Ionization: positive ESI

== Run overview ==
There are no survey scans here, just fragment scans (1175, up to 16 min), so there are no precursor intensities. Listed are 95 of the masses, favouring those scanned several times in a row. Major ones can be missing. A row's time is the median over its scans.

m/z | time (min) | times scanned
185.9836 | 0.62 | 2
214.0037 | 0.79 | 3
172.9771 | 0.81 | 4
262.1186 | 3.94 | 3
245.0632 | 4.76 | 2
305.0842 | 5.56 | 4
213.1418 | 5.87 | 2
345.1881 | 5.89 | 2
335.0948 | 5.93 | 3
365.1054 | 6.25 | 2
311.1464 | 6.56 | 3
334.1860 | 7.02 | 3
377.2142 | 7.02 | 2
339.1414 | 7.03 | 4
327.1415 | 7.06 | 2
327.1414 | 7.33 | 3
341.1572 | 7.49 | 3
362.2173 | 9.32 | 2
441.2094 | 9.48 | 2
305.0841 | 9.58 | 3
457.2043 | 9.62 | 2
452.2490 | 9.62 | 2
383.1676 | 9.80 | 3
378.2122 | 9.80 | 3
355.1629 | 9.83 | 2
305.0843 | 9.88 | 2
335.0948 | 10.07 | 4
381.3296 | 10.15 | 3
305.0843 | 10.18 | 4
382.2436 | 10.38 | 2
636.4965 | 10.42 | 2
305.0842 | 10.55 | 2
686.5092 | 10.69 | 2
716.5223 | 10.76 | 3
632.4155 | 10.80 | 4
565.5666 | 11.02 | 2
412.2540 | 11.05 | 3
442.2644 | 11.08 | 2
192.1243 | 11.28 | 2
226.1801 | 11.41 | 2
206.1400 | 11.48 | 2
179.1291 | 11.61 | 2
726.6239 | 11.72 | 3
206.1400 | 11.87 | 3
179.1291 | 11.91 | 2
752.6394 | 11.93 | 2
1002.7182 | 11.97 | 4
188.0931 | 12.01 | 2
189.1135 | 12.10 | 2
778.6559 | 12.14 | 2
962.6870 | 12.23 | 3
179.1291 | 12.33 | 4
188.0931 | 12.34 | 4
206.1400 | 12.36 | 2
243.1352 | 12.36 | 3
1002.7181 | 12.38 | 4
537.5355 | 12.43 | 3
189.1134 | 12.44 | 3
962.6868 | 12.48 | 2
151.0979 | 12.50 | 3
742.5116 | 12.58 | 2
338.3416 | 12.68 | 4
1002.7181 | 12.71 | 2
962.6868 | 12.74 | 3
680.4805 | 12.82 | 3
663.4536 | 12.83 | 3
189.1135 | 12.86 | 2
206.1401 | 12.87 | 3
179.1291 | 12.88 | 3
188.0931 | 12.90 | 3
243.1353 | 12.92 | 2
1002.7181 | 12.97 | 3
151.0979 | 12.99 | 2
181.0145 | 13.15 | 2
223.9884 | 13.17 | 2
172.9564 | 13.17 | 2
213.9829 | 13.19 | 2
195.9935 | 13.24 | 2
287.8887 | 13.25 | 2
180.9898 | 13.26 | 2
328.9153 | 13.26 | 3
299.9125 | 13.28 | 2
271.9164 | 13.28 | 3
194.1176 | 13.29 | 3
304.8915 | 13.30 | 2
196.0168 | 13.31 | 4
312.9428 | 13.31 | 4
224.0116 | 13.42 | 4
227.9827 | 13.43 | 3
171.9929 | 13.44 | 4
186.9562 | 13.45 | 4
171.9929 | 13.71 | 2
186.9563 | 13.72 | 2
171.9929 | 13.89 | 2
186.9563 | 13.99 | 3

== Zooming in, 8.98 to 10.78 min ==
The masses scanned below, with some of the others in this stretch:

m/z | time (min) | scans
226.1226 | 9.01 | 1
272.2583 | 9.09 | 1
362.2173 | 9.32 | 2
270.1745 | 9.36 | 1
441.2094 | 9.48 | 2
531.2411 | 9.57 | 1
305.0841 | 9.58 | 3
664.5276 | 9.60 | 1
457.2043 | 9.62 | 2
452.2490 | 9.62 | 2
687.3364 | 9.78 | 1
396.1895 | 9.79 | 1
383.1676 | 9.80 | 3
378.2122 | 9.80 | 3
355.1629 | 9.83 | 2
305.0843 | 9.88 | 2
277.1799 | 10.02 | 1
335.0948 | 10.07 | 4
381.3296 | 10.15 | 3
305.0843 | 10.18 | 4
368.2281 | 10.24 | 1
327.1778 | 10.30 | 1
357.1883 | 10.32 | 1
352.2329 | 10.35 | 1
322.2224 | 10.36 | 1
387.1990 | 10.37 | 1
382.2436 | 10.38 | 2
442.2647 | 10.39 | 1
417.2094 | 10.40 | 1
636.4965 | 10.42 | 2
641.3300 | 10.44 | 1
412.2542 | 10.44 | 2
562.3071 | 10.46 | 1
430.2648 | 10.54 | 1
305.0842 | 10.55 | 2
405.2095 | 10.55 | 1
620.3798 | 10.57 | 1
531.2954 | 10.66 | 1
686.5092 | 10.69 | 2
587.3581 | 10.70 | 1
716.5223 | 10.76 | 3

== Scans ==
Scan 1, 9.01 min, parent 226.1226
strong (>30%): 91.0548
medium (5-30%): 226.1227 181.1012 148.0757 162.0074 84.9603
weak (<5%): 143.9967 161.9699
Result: The ion is C15H16NO+.
Peak formulas, by exact mass: 91.0548 C7H7+ (C8H9NO lost); 148.0757 C9H10NO+ (C6H6 lost); 181.1012 C14H13+ (CH3NO lost); 226.1227 C15H16NO+ precursor

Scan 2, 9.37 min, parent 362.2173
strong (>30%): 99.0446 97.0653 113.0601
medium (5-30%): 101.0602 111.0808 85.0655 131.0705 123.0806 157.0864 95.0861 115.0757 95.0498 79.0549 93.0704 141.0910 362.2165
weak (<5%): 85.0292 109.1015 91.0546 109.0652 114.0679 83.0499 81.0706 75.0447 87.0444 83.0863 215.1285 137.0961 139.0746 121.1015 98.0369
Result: The ion is C17H32NO7+.
Peak formulas, by exact mass: 79.0549 C6H7+; 85.0292 C4H5O2+; 85.0655 C5H9O+; 91.0546 C7H7+; 93.0704 C7H9+; 95.0498 C6H7O+; 95.0861 C7H11+; 97.0653 C6H9O+; 99.0446 C5H7O2+; 101.0602 C5H9O2+; 109.0652 C7H9O+; 109.1015 C8H13+; 111.0808 C7H11O+; 113.0601 C6H9O2+; 115.0757 C6H11O2+; 123.0806 C8H11O+; 131.0705 C6H11O3+; 141.0910 C8H13O2+; 157.0864 C8H13O3+; 362.2165 C17H32NO7+ precursor

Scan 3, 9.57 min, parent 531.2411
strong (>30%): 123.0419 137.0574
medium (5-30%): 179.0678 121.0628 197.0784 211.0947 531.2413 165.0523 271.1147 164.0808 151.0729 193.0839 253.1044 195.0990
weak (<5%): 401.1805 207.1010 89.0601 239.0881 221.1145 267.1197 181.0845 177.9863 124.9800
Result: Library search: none. No confident formula.

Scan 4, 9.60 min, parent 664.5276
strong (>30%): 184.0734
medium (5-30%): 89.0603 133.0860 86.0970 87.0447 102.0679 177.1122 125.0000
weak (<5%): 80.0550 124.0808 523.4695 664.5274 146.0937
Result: ether phosphatidylcholine; PC O-28:0; C36H74NO7P; [M+H]+. Sum composition; the individual chains are not resolved.
Peak formulas, by exact mass: 86.0970 C5H12N+; 87.0447 C4H7O2+; 125.0000 C2H6O4P+; 184.0734 C5H15NO4P+; 664.5274 C36H75NO7P+ precursor

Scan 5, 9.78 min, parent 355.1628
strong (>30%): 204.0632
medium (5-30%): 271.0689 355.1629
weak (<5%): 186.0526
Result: C18H24N2O4, seen as [M+Na]+. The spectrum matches Isoxaben, CCC(C)(CC)c1cc(NC(=O)c2c(OC)cccc2OC)on1 (MSI level 2). Belongs to Benzenoids / Benzene and substituted derivatives.
Peak formulas, by exact mass: 186.0526 C9H9NNaO2+ (C9H15NO2 lost); 204.0632 C9H11NNaO3+ (C9H13NO lost); 355.1629 C18H24N2NaO4+ precursor

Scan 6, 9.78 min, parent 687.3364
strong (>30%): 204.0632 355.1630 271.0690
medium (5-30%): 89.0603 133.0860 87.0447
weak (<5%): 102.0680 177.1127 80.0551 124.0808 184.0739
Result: Elutes with scan 5, and together they fit one molecule, C18H24N2O4, as [M+Na]+ there and [2M+Na]+ here. The ion is then C36H48N4NaO8+.
Peak formulas, by exact mass: 87.0447 C4H7O2+

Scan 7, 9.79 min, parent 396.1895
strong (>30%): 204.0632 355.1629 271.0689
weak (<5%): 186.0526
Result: Tentative composition C20H27N3NaO4+.
Peak formulas, by exact mass: 204.0632 C9H11NNaO3+ (C11H16N2O lost); 355.1629 C18H24N2NaO4+ (C2H3N lost)

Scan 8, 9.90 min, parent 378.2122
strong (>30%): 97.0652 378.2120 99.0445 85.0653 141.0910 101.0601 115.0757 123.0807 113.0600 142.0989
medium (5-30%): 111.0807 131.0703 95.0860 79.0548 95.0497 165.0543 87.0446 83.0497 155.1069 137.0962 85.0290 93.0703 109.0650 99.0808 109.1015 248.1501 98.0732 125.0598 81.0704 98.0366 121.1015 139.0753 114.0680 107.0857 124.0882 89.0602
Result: The ion is C17H32NO8+. A better scan would help confirm this.
Peak formulas, by exact mass: 79.0548 C6H7+; 81.0704 C6H9+; 83.0497 C5H7O+; 85.0290 C4H5O2+; 85.0653 C5H9O+; 87.0446 C4H7O2+; 89.0602 C4H9O2+; 93.0703 C7H9+; 95.0497 C6H7O+; 95.0860 C7H11+; 97.0652 C6H9O+; 99.0445 C5H7O2+; 99.0808 C6H11O+; 101.0601 C5H9O2+; 107.0857 C8H11+; 109.0650 C7H9O+; 109.1015 C8H13+; 111.0807 C7H11O+; 113.0600 C6H9O2+; 115.0757 C6H11O2+; 121.1015 C9H13+; 123.0807 C8H11O+; 125.0598 C7H9O2+; 131.0703 C6H11O3+; 137.0962 C9H13O+; 139.0753 C8H11O2+; 141.0910 C8H13O2+; 155.1069 C9H15O2+; 165.0543 C9H9O3+; 248.1501 C11H22NO5+ (C6H10O3 lost); 378.2120 C17H32NO8+ precursor
Chance of each structure for C17H28O8 [M+NH4]+: C(OCC(COCC1CO1)(COCC1CO1)COCC1CO1)C1CO1 0.20; other 0.80

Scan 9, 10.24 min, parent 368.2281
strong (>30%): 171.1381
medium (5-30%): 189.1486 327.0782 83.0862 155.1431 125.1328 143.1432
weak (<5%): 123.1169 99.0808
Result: Likely formula C16H30O8 ([M+NH4]+, ion C16H34NO8+).
Peak formulas, by exact mass: 83.0862 C6H11+; 125.1328 C9H17+; 143.1432 C9H19O+; 155.1431 C10H19O+; 171.1381 C10H19O2+ (C6H15NO6 lost); 189.1486 C10H21O3+ (C6H13NO5 lost)

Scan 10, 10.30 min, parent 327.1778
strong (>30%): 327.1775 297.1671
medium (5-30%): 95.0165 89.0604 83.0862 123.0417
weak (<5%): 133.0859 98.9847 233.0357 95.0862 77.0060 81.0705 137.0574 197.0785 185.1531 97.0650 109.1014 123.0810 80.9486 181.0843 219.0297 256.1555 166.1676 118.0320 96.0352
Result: The ion is C15H28NaO6+. Another ion of the same compound would help confirm this.

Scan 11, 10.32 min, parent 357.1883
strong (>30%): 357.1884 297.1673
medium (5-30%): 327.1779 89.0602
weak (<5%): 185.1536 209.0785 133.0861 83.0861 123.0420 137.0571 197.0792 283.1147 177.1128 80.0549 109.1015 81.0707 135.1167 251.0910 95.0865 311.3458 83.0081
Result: Tentative composition C16H30NaO7+.
Peak formulas, by exact mass: 83.0861 C6H11+; 89.0602 C4H9O2+; 123.0420 C5H8NaO2+; 133.0861 C6H13O3+; 137.0571 C6H10NaO2+; 185.1536 C11H21O2+ (C5H9NaO5 lost); 197.0792 C8H14NaO4+ (C8H16O3 lost); 209.0785 C9H14NaO4+ (C7H16O3 lost); 297.1673 C14H26NaO5+ (C2H4O2 lost); 327.1779 C15H28NaO6+ (CH2O lost); 357.1884 C16H30NaO7+ precursor

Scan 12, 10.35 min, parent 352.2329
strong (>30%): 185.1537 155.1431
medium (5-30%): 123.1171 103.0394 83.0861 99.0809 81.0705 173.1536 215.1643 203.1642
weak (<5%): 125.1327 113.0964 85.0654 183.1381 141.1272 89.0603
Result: Likely formula C16H30O7 ([M+NH4]+, ion C16H34NO7+). Likely class: Carboxylic acids and derivatives.
Peak formulas, by exact mass: 81.0705 C6H9+; 83.0861 C6H11+; 99.0809 C6H11O+; 103.0394 C4H7O3+; 113.0964 C7H13O+; 123.1171 C9H15+; 125.1327 C9H17+; 155.1431 C10H19O+ (C6H15NO6 lost); 173.1536 C10H21O2+ (C6H13NO5 lost); 185.1537 C11H21O2+ (C5H13NO5 lost); 203.1642 C11H23O3+ (C5H11NO4 lost); 215.1643 C12H23O3+ (C4H11NO4 lost)

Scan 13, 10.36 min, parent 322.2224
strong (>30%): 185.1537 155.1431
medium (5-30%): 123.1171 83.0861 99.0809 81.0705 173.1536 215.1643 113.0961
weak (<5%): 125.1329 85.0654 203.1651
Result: Likely formula C15H28O6 ([M+NH4]+, ion C15H32NO6+).
Peak formulas, by exact mass: 81.0705 C6H9+; 83.0861 C6H11+; 99.0809 C6H11O+; 113.0961 C7H13O+; 123.1171 C9H15+; 125.1329 C9H17+ (C6H15NO6 lost); 155.1431 C10H19O+ (C5H13NO5 lost); 173.1536 C10H21O2+ (C5H11NO4 lost); 185.1537 C11H21O2+ (C4H11NO4 lost); 215.1643 C12H23O3+ (C3H9NO3 lost)
Chance of each structure for C15H28O6 [M+NH4]+: 9-(acetyloxymethoxy)nonoxymethyl acetate, CC(=O)OCOCCCCCCCCCOCOC(C)=O 0.16; other 0.84

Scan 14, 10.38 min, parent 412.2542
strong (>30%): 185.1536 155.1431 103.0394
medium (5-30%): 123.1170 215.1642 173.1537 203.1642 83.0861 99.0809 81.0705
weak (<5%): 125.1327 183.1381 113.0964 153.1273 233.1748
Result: Likely formula C18H34O9 ([M+NH4]+, ion C18H38NO9+).
Peak formulas, by exact mass: 81.0705 C6H9+; 83.0861 C6H11+; 99.0809 C6H11O+; 103.0394 C4H7O3+; 123.1170 C9H15+; 125.1327 C9H17+; 155.1431 C10H19O+; 173.1537 C10H21O2+; 185.1536 C11H21O2+; 203.1642 C11H23O3+; 215.1642 C12H23O3+ (C6H15NO6 lost)

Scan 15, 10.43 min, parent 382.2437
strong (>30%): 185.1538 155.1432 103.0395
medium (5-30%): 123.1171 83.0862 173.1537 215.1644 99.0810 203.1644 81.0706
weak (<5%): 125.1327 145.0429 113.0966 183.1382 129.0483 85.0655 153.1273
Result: Likely formula C17H32O8 ([M+NH4]+, ion C17H36NO8+).
Peak formulas, by exact mass: 81.0706 C6H9+; 83.0862 C6H11+; 99.0810 C6H11O+; 103.0395 C4H7O3+; 123.1171 C9H15+; 125.1327 C9H17+; 155.1432 C10H19O+; 173.1537 C10H21O2+; 185.1538 C11H21O2+ (C6H15NO6 lost); 203.1644 C11H23O3+ (C6H13NO5 lost); 215.1644 C12H23O3+ (C5H13NO5 lost)

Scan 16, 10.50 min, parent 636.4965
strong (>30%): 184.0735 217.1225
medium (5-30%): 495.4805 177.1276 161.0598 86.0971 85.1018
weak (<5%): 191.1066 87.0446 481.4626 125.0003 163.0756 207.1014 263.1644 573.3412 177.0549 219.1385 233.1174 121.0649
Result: The ion is C34H71NO7P+. Likely class: Glycerophospholipids.
Peak formulas, by exact mass: 85.1018 C6H13+; 86.0971 C5H12N+; 87.0446 C4H7O2+; 125.0003 C2H6O4P+; 161.0598 C10H9O2+; 177.1276 C12H17O+; 184.0735 C5H15NO4P+; 191.1066 C12H15O2+; 217.1225 C14H17O2+; 481.4626 C31H61O3+ (C3H10NO4P lost); 495.4805 C32H63O3+ (C2H8NO4P lost)

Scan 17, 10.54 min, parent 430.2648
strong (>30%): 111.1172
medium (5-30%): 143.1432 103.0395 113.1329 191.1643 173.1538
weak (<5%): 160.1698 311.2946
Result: Tentative composition C18H40NO10+. Another ion of the same compound would help confirm this.
Peak formulas, by exact mass: 103.0395 C4H7O3+; 111.1172 C8H15+; 113.1329 C8H17+; 143.1432 C9H19O+; 160.1698 C9H22NO+; 173.1538 C10H21O2+; 191.1643 C10H23O3+

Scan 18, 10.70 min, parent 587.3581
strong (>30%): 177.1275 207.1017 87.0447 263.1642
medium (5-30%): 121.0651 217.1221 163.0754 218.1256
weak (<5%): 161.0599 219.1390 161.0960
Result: C34H50O8, [M+H]+, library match (level 2). SMILES Cc1cc(CCC(=O)OCCOCCOCCOC(=O)CCc2cc(C)c(O)c(C(C)(C)C)c2)cc(C(C)(C)C)c1O.
Peak formulas, by exact mass: 87.0447 C4H7O2+; 121.0651 C8H9O+; 163.0754 C10H11O2+; 177.1275 C12H17O+ (*Cc1cc(C)c(O)c(C(C)(C)C)c1); 207.1017 C12H15O3+; 219.1390 C14H19O2+ (*C(=O)CCc1cc(C)c(O)c(C(C)(C)C)c1); 263.1642 C16H23O3+ (*CCOC(=O)CCc1cc(C)c(O)c(C(C)(C)C)c1)

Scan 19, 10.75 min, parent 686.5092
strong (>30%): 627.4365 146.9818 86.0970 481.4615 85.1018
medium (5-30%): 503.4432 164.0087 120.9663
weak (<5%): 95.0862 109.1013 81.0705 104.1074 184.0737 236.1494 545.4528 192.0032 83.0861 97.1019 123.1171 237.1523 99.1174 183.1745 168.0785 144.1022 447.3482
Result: Likely formula C36H74NO7P ([M+Na]+, ion C36H74NNaO7P+). Likely class: Glycerophospholipids.
Peak formulas, by exact mass: 81.0705 C6H9+; 85.1018 C6H13+; 86.0970 C5H12N+; 95.0862 C7H11+; 104.1074 C5H14NO+; 109.1013 C8H13+; 146.9818 C2H5NaO4P+; 164.0087 C2H8NNaO4P+; 627.4365 C33H65NaO7P+ (C3H9N lost)

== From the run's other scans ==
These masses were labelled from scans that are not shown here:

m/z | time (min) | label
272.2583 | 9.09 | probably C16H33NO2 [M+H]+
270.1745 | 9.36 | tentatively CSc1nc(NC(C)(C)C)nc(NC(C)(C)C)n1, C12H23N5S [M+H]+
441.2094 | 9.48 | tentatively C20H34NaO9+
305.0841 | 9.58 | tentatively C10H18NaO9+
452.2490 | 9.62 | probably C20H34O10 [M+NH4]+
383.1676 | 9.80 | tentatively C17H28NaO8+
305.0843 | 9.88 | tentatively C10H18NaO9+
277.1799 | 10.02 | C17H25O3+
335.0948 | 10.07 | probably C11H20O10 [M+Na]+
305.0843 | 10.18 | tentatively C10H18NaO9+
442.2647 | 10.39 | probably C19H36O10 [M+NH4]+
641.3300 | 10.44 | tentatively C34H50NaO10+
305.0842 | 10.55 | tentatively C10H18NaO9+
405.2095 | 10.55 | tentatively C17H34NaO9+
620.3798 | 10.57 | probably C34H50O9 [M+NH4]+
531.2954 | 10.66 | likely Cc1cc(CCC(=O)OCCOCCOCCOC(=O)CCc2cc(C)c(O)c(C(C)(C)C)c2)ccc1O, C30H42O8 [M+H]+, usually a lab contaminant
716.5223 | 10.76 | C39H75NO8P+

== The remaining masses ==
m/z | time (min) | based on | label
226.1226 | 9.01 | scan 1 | C15H16NO+
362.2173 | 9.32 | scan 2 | C17H32NO7+
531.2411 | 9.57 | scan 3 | unknown
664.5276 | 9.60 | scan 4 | PC O-28:0, C36H74NO7P [M+H]+
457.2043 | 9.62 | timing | probably [M+Na]+ of the molecule that gives 452.2490 (C20H34O10)
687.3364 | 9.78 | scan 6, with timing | probably [2M+Na]+ of the molecule that gives 355.1629 (putatively Isoxaben)
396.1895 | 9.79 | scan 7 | tentatively C20H27N3NaO4+
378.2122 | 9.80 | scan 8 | probably C17H32NO8+
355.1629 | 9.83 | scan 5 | putatively Isoxaben, C18H24N2O4 [M+Na]+
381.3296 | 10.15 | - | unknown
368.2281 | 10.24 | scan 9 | probably C16H30O8 [M+NH4]+
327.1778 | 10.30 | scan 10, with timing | probably [M+Na]+ of the molecule that gives 322.2224 (C15H28O6)
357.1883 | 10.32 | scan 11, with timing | probably [M+Na]+ of the molecule that gives 352.2329 (C16H30O7)
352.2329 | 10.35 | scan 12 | probably C16H30O7 [M+NH4]+
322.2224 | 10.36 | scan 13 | probably C15H28O6 [M+NH4]+
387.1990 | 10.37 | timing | probably [M+Na]+ of the molecule that gives 382.2436 (C17H32O8)
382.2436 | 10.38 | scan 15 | probably C17H32O8 [M+NH4]+
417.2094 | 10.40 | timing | probably [M+Na]+ of the molecule that gives 412.2542 (C18H34O9)
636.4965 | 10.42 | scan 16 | C34H71NO7P+
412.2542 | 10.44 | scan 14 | probably C18H34O9 [M+NH4]+
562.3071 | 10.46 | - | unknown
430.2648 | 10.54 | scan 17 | tentatively C18H40NO10+
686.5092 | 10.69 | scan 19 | probably C36H74NO7P [M+Na]+
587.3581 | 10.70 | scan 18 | putatively Cc1cc(CCC(=O)OCCOCCOCCOC(=O)CCc2cc(C)c(O)c(C(C)(C)C)c2)cc(C(C)(C)C)c1O, C34H50O8 [M+H]+, usually a lab contaminant

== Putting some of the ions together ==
- At 9.62 min, 2 masses probably come from one molecule, C20H34O10: 452.2490 [M+NH4]+ and 457.2043 [M+Na]+.
- At 9.83 min, 2 masses probably come from one molecule, putatively Isoxaben (C18H24N2O4): 355.1629 [M+Na]+ and 687.3364 [2M+Na]+.
- At 10.35 min, 2 masses probably come from one molecule, C16H30O7: 352.2329 [M+NH4]+ and 357.1883 [M+Na]+.
- At 10.36 min, 2 masses probably come from one molecule, C15H28O6: 322.2224 [M+NH4]+ and 327.1778 [M+Na]+.
- At 10.38 min, 2 masses probably come from one molecule, C17H32O8: 382.2436 [M+NH4]+ and 387.1990 [M+Na]+.
- At 10.44 min, 2 masses probably come from one molecule, C18H34O9: 412.2542 [M+NH4]+ and 417.2094 [M+Na]+.